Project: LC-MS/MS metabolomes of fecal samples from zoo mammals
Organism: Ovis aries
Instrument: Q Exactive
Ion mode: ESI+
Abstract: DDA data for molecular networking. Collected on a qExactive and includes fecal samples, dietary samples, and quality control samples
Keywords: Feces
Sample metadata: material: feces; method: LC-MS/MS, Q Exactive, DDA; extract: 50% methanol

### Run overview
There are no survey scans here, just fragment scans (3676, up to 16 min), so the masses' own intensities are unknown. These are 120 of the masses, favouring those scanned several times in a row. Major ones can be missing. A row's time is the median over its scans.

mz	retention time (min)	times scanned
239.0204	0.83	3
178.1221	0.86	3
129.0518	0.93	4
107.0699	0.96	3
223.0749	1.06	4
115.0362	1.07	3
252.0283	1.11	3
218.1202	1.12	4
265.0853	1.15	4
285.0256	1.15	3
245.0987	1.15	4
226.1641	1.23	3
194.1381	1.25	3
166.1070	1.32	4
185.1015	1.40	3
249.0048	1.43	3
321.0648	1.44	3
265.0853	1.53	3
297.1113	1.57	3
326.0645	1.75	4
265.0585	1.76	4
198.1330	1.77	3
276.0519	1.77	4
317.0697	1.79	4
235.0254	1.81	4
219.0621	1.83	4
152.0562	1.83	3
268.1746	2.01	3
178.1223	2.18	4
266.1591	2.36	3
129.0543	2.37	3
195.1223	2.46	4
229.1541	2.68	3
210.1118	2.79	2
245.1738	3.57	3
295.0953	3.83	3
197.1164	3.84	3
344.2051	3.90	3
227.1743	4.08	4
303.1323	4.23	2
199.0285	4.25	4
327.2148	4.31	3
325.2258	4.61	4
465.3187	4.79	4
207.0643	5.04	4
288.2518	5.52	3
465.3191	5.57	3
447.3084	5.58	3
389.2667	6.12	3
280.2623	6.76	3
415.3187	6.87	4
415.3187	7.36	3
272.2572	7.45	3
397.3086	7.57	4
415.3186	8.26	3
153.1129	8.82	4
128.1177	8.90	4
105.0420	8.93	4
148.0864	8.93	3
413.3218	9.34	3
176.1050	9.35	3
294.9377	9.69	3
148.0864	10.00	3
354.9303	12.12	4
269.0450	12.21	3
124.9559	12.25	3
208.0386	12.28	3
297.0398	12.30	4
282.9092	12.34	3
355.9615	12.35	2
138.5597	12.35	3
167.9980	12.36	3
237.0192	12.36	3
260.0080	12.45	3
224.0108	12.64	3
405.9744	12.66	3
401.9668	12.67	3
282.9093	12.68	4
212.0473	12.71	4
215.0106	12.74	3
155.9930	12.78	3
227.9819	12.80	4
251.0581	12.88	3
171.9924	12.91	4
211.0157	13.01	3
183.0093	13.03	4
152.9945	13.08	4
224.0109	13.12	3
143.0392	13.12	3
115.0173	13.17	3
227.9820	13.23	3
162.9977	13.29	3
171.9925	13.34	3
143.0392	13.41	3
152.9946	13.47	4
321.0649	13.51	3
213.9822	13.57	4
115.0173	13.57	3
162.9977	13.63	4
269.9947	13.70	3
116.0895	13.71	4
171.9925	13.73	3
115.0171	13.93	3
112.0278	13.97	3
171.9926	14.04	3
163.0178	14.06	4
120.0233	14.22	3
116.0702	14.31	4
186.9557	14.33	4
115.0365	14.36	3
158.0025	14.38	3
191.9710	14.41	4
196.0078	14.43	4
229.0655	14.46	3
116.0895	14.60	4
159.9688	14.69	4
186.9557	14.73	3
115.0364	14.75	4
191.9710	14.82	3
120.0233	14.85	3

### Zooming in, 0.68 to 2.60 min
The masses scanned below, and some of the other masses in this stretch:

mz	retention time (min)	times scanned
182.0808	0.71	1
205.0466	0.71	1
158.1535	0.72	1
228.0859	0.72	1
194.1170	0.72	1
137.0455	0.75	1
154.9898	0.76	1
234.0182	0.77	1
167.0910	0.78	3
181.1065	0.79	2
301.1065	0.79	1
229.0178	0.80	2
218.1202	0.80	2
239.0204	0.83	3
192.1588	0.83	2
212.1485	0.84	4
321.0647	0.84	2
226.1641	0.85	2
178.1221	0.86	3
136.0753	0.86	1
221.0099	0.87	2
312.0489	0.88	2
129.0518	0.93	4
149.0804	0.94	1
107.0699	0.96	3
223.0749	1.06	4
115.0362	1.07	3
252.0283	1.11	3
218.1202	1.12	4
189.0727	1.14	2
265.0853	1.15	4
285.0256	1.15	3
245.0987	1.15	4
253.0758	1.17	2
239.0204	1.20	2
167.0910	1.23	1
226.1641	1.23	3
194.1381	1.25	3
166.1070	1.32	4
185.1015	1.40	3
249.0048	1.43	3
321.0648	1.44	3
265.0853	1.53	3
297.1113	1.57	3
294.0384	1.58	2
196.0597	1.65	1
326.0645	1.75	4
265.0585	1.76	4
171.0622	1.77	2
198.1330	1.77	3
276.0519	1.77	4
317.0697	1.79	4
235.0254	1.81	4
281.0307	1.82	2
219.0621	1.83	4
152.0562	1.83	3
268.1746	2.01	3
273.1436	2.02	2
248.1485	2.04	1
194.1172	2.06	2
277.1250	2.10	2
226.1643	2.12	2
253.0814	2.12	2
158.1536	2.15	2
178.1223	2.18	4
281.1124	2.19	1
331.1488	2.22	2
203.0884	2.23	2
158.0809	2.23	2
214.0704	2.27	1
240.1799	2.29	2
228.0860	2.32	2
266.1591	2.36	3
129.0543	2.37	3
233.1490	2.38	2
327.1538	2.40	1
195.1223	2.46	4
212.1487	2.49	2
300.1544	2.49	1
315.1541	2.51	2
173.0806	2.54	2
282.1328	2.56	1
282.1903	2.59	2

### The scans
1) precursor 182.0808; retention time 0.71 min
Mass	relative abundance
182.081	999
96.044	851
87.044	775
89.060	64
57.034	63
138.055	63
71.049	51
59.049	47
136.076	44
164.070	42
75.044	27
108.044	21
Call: Ion formula C9H12NO3+; adduct and structure open.
Assigned peaks: 182.081 = C9H12NO3+ precursor; 164.070 = C9H10NO2+ (H2O lost); 138.055 = C7H8NO2+ (C2H4O lost); 136.076 = C8H10NO+ (CH2O2 lost); 96.044 = C5H6NO+ (C4H6O2 lost); 89.060 = C4H9O2+ (C5H3NO lost); 87.044 = C4H7O2+ (C5H5NO lost); 71.049 = C4H7O+; 59.049 = C3H7O+; 57.034 = C3H5O+

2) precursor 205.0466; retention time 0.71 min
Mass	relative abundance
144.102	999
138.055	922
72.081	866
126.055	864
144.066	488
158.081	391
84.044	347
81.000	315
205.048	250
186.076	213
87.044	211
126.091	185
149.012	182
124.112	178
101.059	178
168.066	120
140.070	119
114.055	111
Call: Ion formula probably C6H14KO5+. This ion alone may not settle the call. Some main peaks are unassigned, so the spectrum may be mixed.

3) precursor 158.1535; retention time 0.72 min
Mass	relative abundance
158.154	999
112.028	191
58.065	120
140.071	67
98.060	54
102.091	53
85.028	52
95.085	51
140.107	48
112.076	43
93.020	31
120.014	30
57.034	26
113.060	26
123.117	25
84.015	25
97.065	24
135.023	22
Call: Ion formula probably C9H20NO+.

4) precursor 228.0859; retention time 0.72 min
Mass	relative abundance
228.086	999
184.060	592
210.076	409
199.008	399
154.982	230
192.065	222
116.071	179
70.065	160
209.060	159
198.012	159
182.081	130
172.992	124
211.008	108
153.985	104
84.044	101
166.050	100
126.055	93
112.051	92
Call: Likely formula C10H13NO5 ([M+H]+, ion C10H14NO5+).
Assigned peaks: 228.086 = C10H14NO5+ precursor; 210.076 = C10H12NO4+ (H2O lost); 192.065 = C10H10NO3+ (2 H2O lost); 184.060 = C8H10NO4+ (C2H4O lost); 182.081 = C9H12NO3+ (CH2O2 lost); 166.050 = C8H8NO3+ (C2H6O2 lost); 126.055 = C6H8NO2+; 116.071 = C5H10NO2+; 84.044 = C4H6NO+; 70.065 = C4H8N+

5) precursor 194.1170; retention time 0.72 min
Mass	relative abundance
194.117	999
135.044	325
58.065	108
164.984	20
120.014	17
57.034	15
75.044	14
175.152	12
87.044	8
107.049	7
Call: [M]+ of C11H16NO2; a weak lead is (4-carboxyphenyl)methyl-trimethylazanium, C[N+](C)(C)Cc1ccc(C(=O)O)cc1 or something close to it.
Assigned peaks: 194.117 = C11H16NO2+ precursor; 135.044 = C8H7O2+ (C3H9N lost); 75.044 = C3H7O2+; 58.065 = C3H8N+; 57.034 = C3H5O+
Structure candidates for C11H16NO2 [M]+, most likely first: (4-carboxyphenyl)methyl-trimethylazanium, C[N+](C)(C)Cc1ccc(C(=O)O)cc1, p=49%; (3-carboxyphenyl)methyl-trimethylazanium, C[N+](C)(C)Cc1cccc(C(=O)O)c1, p=6%; not listed, p=45%

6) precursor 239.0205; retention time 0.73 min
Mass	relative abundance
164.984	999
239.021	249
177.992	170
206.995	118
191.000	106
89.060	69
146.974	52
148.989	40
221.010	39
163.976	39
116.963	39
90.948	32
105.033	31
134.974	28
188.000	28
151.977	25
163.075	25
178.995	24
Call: Probably not a sample metabolite as such: iron adduct ion, FeC6H15O6+.

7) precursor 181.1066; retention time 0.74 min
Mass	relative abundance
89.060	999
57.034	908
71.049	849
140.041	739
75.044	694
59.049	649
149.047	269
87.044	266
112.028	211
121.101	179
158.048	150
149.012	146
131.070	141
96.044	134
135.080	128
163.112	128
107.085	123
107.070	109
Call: Likely formula C7H16O5 ([M+H]+, ion C7H17O5+).
Assigned peaks: 131.070 = C6H11O3+; 107.070 = C4H11O3+ (C3H6O2 lost); 89.060 = C4H9O2+ (C3H8O3 lost); 87.044 = C4H7O2+; 75.044 = C3H7O2+; 71.049 = C4H7O+; 59.049 = C3H7O+; 57.034 = C3H5O+
Structure candidates for C7H16O5 [M+H]+, most likely first: 3-(2-hydroxy-3-methoxypropoxy)propane-1,2-diol, COCC(O)COCC(O)CO, p=11%; 3-[(2S)-3-hydroxy-2-methoxypropoxy]propane-1,2-diol, COC(CO)COCC(O)CO, p=8%; COCC(CO)OC(CO)CO (in silico), p=3%; not listed, p=78%

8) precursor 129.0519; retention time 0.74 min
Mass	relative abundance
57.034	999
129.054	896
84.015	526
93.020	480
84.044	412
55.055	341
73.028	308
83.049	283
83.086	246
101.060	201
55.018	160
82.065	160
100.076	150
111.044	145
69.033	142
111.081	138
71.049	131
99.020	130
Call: Low-mass fragments fit 84.044 C4H6NO+, 73.028 C3H5O2+, 57.034 C3H5O+, 55.018 C3H3O+. Formula: undetermined. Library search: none.

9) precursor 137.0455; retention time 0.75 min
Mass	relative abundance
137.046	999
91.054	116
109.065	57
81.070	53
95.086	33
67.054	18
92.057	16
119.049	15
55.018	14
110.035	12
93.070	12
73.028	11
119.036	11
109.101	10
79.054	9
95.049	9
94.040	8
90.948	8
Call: Ion formula C5H5N4O+; adduct and structure open.

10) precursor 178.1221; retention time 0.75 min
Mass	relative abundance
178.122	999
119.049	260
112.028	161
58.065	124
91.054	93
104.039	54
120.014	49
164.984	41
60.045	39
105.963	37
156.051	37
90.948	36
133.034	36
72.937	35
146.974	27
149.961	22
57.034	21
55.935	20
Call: Ion formula C11H16NO+; adduct and structure open.
Assigned peaks: 178.122 = C11H16NO+ precursor; 119.049 = C8H7O+ (C3H9N lost); 91.054 = C7H7+ (C4H9NO lost); 60.045 = C2H6NO+; 58.065 = C3H8N+; 57.034 = C3H5O+
Structure candidates for C11H16NO [M]+, most likely first: trimethyl(phenacyl)azanium, C[N+](C)(C)CC(=O)c1ccccc1, p=22%; not listed, p=78%

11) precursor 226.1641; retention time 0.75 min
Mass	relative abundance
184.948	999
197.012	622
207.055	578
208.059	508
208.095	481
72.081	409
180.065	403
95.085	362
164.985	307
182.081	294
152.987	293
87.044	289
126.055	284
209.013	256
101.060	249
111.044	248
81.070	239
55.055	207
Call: Low-mass fragments fit 95.085 C7H11+, 81.070 C6H9+, 72.081 C4H10N+, 55.055 C4H7+. Formula: undetermined. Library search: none.

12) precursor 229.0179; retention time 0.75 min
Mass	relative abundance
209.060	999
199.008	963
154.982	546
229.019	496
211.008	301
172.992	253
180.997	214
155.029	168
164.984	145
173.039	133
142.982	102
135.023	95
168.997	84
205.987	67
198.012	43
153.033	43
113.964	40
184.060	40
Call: Neutral losses: H2O to 211.008, CH2O to 199.008. Formula: undetermined. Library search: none.

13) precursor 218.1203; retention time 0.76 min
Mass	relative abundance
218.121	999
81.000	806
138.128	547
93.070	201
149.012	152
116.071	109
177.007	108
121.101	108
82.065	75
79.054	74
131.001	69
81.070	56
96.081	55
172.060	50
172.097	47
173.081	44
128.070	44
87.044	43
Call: Likely formula C10H19NO2S ([M+H]+, ion C10H20NO2S+). Likely class: Sulfonyls.
Assigned peaks: 218.121 = C10H20NO2S+ precursor; 138.128 = C9H16N+ (CH4O2S lost); 128.070 = C6H10NO2+ (C4H10S lost); 121.101 = C9H13+; 116.071 = C5H10NO2+; 96.081 = C6H10N+; 93.070 = C7H9+; 87.044 = C4H7O2+; 82.065 = C5H8N+; 81.070 = C6H9+; 81.000 = CH5O2S+; 79.054 = C6H7+
Structure candidates for C10H19NO2S [M+H]+, most likely first: 9-methylsulfonylnonanenitrile, CS(=O)(=O)CCCCCCCCC#N, p=46%; not listed, p=54%

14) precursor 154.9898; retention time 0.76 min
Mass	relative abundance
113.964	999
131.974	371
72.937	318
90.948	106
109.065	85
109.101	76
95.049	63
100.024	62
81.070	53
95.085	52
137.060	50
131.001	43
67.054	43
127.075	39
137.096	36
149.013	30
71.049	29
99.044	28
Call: Reads as inorganic or metal-containing ion.

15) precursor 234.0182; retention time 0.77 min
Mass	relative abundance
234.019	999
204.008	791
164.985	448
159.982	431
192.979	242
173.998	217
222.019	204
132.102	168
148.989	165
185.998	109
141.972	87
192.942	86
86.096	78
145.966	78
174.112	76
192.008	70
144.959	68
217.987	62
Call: Probably not a sample metabolite as such: iron adduct ion, FeC7H14O5+.

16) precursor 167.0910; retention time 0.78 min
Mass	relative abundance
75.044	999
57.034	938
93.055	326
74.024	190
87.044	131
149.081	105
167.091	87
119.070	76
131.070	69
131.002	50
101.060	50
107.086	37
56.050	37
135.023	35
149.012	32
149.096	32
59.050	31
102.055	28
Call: [M+H]+ of C6H14O5, probably Diglycerol, OCC(O)COCC(O)CO. Likely class: Glycerolipids.
Assigned peaks: 167.091 = C6H15O5+ precursor; 149.081 = C6H13O4+ (H2O lost); 131.070 = C6H11O3+ (2 H2O lost); 119.070 = C5H11O3+ (CH4O2 lost); 101.060 = C5H9O2+; 93.055 = C3H9O3+ (C3H6O2 lost); 87.044 = C4H7O2+; 75.044 = C3H7O2+ (C3H8O3 lost); 57.034 = C3H5O+
Structure candidates for C6H14O5 [M+H]+, most likely first: Diglycerol, OCC(O)COCC(O)CO, p=75%; not listed, p=25%

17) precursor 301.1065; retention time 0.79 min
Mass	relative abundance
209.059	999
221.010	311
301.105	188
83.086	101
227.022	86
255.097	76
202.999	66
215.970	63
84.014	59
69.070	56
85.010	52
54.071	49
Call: Low-mass fragments fit 83.086 C6H11+, 69.070 C5H9+. Formula: undetermined. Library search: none.

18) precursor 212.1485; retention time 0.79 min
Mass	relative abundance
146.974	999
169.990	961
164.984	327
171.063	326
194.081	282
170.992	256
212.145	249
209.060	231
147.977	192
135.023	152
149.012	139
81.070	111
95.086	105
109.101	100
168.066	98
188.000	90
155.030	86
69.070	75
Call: Ion formula probably C8H22NO5+. This ion alone may not settle the call. Some main peaks are unassigned, so the spectrum may be mixed.

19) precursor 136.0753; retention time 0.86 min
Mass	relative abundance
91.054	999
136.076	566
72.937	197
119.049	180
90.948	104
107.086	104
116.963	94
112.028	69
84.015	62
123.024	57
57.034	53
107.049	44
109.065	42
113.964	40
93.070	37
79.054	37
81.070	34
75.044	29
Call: Ion formula C8H10NO+; adduct and structure open.
Assigned peaks: 136.076 = C8H10NO+ precursor; 119.049 = C8H7O+ (NH3 lost); 109.065 = C7H9O+ (HCN lost); 107.049 = C7H7O+ (CH3N lost); 91.054 = C7H7+ (CH3NO lost); 57.034 = C3H5O+ (C5H5N lost)

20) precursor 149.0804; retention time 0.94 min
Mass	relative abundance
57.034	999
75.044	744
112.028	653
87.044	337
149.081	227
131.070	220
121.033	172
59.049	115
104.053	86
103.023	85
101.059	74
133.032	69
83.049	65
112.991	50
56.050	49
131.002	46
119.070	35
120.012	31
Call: Ion formula C6H13O4+; adduct and structure open.
Assigned peaks: 149.081 = C6H13O4+ precursor; 131.070 = C6H11O3+ (H2O lost); 101.059 = C5H9O2+ (CH4O2 lost); 87.044 = C4H7O2+ (C2H6O2 lost); 83.049 = C5H7O+; 75.044 = C3H7O2+ (C3H6O2 lost); 59.049 = C3H7O+ (C3H6O3 lost); 57.034 = C3H5O+ (C3H8O3 lost)

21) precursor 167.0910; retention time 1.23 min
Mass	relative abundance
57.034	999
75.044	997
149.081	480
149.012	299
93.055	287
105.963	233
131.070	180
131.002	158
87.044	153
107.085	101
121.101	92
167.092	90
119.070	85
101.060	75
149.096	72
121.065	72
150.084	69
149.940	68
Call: Likely formula C6H14O5 ([M+H]+, ion C6H15O5+).
Assigned peaks: 167.092 = C6H15O5+ precursor; 149.081 = C6H13O4+ (H2O lost); 131.070 = C6H11O3+ (2 H2O lost); 119.070 = C5H11O3+ (CH4O2 lost); 101.060 = C5H9O2+; 93.055 = C3H9O3+ (C3H6O2 lost); 87.044 = C4H7O2+; 75.044 = C3H7O2+ (C3H8O3 lost); 57.034 = C3H5O+
Structure candidates for C6H14O5 [M+H]+, most likely first: Diglycerol, OCC(O)COCC(O)CO, p=48%; not listed, p=52%

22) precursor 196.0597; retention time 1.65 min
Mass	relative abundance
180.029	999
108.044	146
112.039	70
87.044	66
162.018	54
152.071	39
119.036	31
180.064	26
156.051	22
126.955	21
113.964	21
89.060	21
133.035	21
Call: Ion formula probably C9H10NO4+.
Assigned peaks: 180.029 = C8H6NO4+ (CH4 lost); 112.039 = C5H6NO2+ (C4H4O2 lost); 108.044 = C6H6NO+ (C3H4O3 lost); 87.044 = C4H7O2+

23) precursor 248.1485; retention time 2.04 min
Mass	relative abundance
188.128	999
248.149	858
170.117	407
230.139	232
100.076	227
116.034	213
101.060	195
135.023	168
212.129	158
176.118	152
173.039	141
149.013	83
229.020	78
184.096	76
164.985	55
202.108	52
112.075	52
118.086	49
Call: Likely formula C11H21NO5 ([M+H]+, ion C11H22NO5+).
Assigned peaks: 248.149 = C11H22NO5+ precursor; 230.139 = C11H20NO4+ (H2O lost); 212.129 = C11H18NO3+ (2 H2O lost); 202.108 = C9H16NO4+ (C2H6O lost); 188.128 = C9H18NO3+ (C2H4O2 lost); 184.096 = C9H14NO3+; 170.117 = C9H16NO2+ (C2H6O3 lost); 118.086 = C5H12NO2+; 116.034 = C4H6NO3+; 112.075 = C6H10NO+; 101.060 = C5H9O2+; 100.076 = C5H10NO+

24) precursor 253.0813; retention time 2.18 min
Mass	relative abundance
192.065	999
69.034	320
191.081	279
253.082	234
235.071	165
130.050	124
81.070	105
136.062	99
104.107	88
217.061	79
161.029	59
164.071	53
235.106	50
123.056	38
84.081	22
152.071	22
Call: Ion formula probably C11H13N2O5+.
Assigned peaks: 253.082 = C11H13N2O5+ precursor; 235.071 = C11H11N2O4+ (H2O lost); 217.061 = C11H9N2O3+ (2 H2O lost); 192.065 = C10H10NO3+ (CH3NO2 lost); 191.081 = C10H11N2O2+ (CH2O3 lost); 164.071 = C9H10NO2+ (C2H3NO3 lost); 130.050 = C5H8NO3+; 81.070 = C6H9+; 69.034 = C4H5O+

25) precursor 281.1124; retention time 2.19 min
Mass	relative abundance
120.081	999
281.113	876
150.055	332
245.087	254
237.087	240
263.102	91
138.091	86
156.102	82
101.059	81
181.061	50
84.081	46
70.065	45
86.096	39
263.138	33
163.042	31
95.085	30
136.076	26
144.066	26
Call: Likely formula C13H16N2O5 ([M+H]+, ion C13H17N2O5+).
Assigned peaks: 281.113 = C13H17N2O5+ precursor; 263.102 = C13H15N2O4+ (H2O lost); 237.087 = C11H13N2O4+ (C2H4O lost); 181.061 = C8H9N2O3+; 156.102 = C8H14NO2+; 150.055 = C8H8NO2+; 138.091 = C8H12NO+; 120.081 = C8H10N+; 101.059 = C5H9O2+; 84.081 = C5H10N+; 70.065 = C4H8N+
Structure candidates for C13H16N2O5 [M+H]+, most likely first: H-phe-asp-oh, NC(Cc1ccccc1)C(=O)NC(CC(=O)O)C(=O)O, p=10%; not listed, p=90%

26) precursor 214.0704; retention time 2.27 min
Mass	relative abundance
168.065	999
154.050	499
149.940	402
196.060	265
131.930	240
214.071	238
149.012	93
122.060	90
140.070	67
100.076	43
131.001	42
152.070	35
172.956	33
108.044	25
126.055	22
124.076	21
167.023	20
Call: Ion formula C9H12NO5+; adduct and structure open.
Assigned peaks: 214.071 = C9H12NO5+ precursor; 196.060 = C9H10NO4+ (H2O lost); 168.065 = C8H10NO3+ (CH2O2 lost); 154.050 = C7H8NO3+ (C2H4O2 lost); 140.070 = C7H10NO2+ (C2H2O3 lost); 122.060 = C7H8NO+ (C2H4O4 lost); 100.076 = C5H10NO+

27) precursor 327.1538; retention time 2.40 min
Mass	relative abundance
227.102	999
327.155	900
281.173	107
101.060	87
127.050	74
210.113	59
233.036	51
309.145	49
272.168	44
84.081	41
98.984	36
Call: Ion formula C15H23N2O6+; adduct and structure open.
Assigned peaks: 327.155 = C15H23N2O6+ precursor; 309.145 = C15H21N2O5+ (H2O lost); 227.102 = C10H15N2O4+; 210.113 = C11H16NO3+; 127.050 = C5H7N2O2+; 101.060 = C5H9O2+; 84.081 = C5H10N+

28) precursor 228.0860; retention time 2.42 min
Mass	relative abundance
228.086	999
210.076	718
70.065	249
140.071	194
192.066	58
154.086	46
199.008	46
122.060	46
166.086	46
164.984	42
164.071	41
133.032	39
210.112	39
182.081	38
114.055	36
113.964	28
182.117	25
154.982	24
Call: Ion formula C10H14NO5+; adduct and structure open.
Assigned peaks: 228.086 = C10H14NO5+ precursor; 210.076 = C10H12NO4+ (H2O lost); 192.066 = C10H10NO3+ (2 H2O lost); 182.081 = C9H12NO3+ (CH2O2 lost); 166.086 = C9H12NO2+ (CH2O3 lost); 164.071 = C9H10NO2+ (CH2O2 + H2O lost); 154.086 = C8H12NO2+ (C2H2O3 lost); 140.071 = C7H10NO2+ (C3H4O3 lost); 122.060 = C7H8NO+; 114.055 = C5H8NO2+; 70.065 = C4H8N+

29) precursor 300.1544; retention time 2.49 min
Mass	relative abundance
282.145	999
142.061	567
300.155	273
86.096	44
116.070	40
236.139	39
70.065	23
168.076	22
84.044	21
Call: Ion formula probably C13H22N3O5+. This ion alone may not settle the call.
Assigned peaks: 300.155 = C13H22N3O5+ precursor; 282.145 = C13H20N3O4+ (H2O lost); 142.061 = C5H8N3O2+; 86.096 = C5H12N+

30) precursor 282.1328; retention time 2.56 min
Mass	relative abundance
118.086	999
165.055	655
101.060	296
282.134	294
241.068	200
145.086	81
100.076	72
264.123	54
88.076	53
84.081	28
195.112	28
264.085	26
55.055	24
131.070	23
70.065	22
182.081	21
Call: Ion formula probably C14H20NO5+.
Assigned peaks: 282.134 = C14H20NO5+ precursor; 264.123 = C14H18NO4+ (H2O lost); 165.055 = C9H9O3+; 145.086 = C7H13O3+; 118.086 = C5H12NO2+; 101.060 = C5H9O2+; 100.076 = C5H10NO+; 88.076 = C4H10NO+

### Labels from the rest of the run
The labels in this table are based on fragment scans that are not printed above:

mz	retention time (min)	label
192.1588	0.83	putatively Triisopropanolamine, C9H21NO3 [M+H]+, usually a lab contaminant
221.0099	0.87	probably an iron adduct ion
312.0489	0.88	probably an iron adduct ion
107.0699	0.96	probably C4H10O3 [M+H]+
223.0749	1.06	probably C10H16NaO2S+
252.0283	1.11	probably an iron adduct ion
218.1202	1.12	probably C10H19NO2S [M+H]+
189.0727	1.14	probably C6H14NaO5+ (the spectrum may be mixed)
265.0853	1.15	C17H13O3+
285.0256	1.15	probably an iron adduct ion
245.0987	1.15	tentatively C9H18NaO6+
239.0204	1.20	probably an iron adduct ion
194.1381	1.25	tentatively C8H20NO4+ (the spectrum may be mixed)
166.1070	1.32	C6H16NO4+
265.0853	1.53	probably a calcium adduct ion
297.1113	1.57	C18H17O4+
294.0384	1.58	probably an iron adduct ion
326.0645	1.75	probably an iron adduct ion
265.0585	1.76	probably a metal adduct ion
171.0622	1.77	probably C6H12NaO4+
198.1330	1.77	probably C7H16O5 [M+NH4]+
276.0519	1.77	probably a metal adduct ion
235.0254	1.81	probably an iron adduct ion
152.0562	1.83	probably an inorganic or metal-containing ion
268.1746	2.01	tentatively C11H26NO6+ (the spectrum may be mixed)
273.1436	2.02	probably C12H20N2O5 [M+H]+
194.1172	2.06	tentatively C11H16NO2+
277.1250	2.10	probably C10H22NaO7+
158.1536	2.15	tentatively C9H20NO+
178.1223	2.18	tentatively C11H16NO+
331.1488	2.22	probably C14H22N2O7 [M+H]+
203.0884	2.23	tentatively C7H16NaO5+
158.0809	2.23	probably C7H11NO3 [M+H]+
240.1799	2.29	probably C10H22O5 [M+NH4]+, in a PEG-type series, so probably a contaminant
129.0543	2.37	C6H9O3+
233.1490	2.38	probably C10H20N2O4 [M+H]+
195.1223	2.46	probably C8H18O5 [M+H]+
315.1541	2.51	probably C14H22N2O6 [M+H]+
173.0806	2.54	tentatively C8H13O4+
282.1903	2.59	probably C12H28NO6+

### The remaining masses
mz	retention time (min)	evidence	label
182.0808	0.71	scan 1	C9H12NO3+
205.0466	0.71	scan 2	tentatively C6H14KO5+ (the spectrum may be mixed)
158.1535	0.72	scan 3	tentatively C9H20NO+
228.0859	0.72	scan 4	probably C10H13NO5 [M+H]+
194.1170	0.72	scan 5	tentatively (4-carboxyphenyl)methyl-trimethylazanium or an isomer, C11H16NO2 [M]+, usually a lab contaminant
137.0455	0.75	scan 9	probably C5H5N4O+
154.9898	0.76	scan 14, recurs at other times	probably an inorganic or metal-containing ion (perhaps background, or a peak's tail)
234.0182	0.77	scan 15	probably an iron adduct ion
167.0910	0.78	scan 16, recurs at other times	likely Diglycerol, C6H14O5 [M+H]+ (perhaps background, or a peak's tail)
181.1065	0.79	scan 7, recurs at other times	probably C7H16O5 [M+H]+ (perhaps background, or a peak's tail)
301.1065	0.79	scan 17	unknown
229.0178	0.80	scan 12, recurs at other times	unknown (perhaps background, or a peak's tail)
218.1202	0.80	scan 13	probably C10H19NO2S [M+H]+
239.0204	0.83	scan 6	probably an iron adduct ion
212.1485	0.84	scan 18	tentatively C8H22NO5+ (the spectrum may be mixed)
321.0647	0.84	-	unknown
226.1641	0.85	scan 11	unknown
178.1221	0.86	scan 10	C11H16NO+
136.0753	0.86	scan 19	C8H10NO+
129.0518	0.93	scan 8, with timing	probably [M+Na]+ of the molecule that gives 107.0699 (C4H10O3)
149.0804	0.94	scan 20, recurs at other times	C6H13O4+ (perhaps background, or a peak's tail)
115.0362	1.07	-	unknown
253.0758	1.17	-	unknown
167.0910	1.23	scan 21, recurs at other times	probably C6H14O5 [M+H]+ (perhaps background, or a peak's tail)
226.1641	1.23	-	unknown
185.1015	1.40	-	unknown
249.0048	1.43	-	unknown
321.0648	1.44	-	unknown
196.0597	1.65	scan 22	tentatively C9H10NO4+
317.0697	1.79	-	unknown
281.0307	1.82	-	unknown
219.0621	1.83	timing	probably [M+K]+ of the molecule that gives 198.1330 (C7H16O5)
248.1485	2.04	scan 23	probably C11H21NO5 [M+H]+
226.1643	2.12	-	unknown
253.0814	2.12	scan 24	tentatively C11H13N2O5+
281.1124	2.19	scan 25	probably C13H16N2O5 [M+H]+
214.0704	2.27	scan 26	C9H12NO5+
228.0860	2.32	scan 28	C10H14NO5+
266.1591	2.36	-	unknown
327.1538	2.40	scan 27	C15H23N2O6+
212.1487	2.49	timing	probably [M+NH4]+ of the molecule that gives 195.1223 (C8H18O5)
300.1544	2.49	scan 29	tentatively C13H22N3O5+
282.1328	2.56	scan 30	tentatively C14H20NO5+

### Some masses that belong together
- At 0.96 min, 2 masses probably come from one molecule, C4H10O3: 107.0699 [M+H]+ and 129.0518 [M+Na]+.
- At 1.77 min, 2 masses probably come from one molecule, C7H16O5: 198.1330 [M+NH4]+ and 219.0621 [M+K]+.
- At 2.46 min, 2 masses probably come from one molecule, C8H18O5: 195.1223 [M+H]+ and 212.1487 [M+NH4]+.